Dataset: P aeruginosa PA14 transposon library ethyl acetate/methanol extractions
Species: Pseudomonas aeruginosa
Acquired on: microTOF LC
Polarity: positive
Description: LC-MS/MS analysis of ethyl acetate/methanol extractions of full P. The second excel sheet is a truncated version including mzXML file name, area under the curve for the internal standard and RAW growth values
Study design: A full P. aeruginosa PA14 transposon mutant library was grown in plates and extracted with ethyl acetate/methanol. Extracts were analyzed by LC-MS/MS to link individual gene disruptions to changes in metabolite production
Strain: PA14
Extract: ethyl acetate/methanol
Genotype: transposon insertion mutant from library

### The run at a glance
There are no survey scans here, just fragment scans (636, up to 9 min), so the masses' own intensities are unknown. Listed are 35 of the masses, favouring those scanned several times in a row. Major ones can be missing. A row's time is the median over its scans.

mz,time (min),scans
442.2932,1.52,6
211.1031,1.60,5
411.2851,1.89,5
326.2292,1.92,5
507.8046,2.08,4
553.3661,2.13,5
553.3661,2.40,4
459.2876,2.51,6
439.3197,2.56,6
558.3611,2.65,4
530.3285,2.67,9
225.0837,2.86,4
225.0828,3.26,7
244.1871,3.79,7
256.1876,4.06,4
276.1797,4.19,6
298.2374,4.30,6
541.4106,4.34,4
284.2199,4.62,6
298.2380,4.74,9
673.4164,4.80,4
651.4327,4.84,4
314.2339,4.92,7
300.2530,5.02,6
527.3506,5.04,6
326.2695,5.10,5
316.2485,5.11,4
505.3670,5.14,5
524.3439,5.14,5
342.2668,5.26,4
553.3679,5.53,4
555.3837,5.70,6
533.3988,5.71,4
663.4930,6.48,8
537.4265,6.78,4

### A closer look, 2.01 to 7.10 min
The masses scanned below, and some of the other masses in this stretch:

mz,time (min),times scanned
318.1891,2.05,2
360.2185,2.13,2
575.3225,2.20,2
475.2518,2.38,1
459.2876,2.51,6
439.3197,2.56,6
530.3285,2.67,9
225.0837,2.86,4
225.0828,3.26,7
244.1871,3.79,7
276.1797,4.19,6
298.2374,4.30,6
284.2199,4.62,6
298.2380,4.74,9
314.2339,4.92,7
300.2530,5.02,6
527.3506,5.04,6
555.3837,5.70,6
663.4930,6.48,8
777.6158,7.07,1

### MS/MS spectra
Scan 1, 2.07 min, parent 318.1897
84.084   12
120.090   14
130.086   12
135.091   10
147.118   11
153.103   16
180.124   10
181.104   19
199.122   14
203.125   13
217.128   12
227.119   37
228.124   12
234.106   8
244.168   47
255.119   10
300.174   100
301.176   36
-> Best ion formula, uncertain: C15H28NO6+. The call may need more than this one scan. Much of the strong signal is not assigned to this ion.

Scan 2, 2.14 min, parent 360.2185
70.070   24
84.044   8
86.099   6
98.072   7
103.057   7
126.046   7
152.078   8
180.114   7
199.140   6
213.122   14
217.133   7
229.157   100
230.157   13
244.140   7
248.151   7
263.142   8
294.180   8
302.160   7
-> Best ion formula, uncertain: C21H30NO4+. Confidence 0.68.
Fragment ions: 84.044 C4H6NO+; 229.157 C16H21O+; 263.142 C19H19O+

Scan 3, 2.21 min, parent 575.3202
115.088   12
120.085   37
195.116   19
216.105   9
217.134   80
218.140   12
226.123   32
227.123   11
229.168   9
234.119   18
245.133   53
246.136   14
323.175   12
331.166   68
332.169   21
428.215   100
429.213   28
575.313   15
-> Best ion formula, uncertain: C26H44N6NaO7+. Another ion of the same compound would help confirm this. Confidence 0.71.
Fragment ions: 115.088 C5H11N2O+; 216.105 C5H15N5NaO3+; 217.134 C13H17N2O+; 226.123 C15H16NO+; 575.313 C26H44N6NaO7+ precursor

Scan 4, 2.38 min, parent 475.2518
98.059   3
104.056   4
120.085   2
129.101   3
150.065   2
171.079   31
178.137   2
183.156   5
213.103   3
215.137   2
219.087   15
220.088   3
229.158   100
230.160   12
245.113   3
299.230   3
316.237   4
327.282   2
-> Best ion formula, uncertain: C24H35N4O6+. This scan alone may not settle the call. Confidence 0.71.
Fragment ions: 229.158 C16H21O+
Ranked candidates for C24H34N4O6 [M+H]+: CC(C)C(N)C(=O)N1CCCC1C(=O)NC(Cc1ccc(O)cc1)C(=O)N1CCCC1C(=O)O (in silico) (0.12); something else (0.88)

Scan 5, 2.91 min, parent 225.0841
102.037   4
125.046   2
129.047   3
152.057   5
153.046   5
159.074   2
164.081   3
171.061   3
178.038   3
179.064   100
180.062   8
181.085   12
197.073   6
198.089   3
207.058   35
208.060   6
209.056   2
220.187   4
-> Best ion formula, uncertain: C13H10N3O+. The selected precursor is its M+1 isotope peak.

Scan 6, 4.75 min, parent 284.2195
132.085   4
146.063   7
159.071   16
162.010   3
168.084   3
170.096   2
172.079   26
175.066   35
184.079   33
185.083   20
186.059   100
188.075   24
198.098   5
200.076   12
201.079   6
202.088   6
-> Reads as calcium adduct ion (CaC14H32N2O+). Confidence 0.84.

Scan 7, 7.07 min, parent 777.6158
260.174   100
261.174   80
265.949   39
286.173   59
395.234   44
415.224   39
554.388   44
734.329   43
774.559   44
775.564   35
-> Tentatively the lipid PC 34:1 (C42H82NO8P, [M+NH4]+). Confidence 0.69.
Fragment ions: 554.388 C27H57NO8P+

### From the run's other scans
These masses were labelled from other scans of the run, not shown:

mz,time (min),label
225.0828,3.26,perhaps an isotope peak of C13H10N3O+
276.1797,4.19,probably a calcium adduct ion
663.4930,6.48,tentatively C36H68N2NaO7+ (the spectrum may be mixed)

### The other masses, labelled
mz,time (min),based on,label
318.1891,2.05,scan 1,tentatively C15H28NO6+ (the spectrum may be mixed)
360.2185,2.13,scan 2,tentatively C21H30NO4+
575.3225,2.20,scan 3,tentatively C26H44N6NaO7+
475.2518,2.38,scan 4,tentatively C24H35N4O6+
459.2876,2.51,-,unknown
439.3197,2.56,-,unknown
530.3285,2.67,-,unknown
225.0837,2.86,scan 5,perhaps an isotope peak of C13H10N3O+
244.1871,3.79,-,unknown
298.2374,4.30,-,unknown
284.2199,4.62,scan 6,probably a calcium adduct ion
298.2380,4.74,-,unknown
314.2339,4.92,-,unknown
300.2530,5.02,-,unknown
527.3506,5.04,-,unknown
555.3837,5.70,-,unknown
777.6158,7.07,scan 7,"tentatively PC 34:1, C42H82NO8P [M+NH4]+"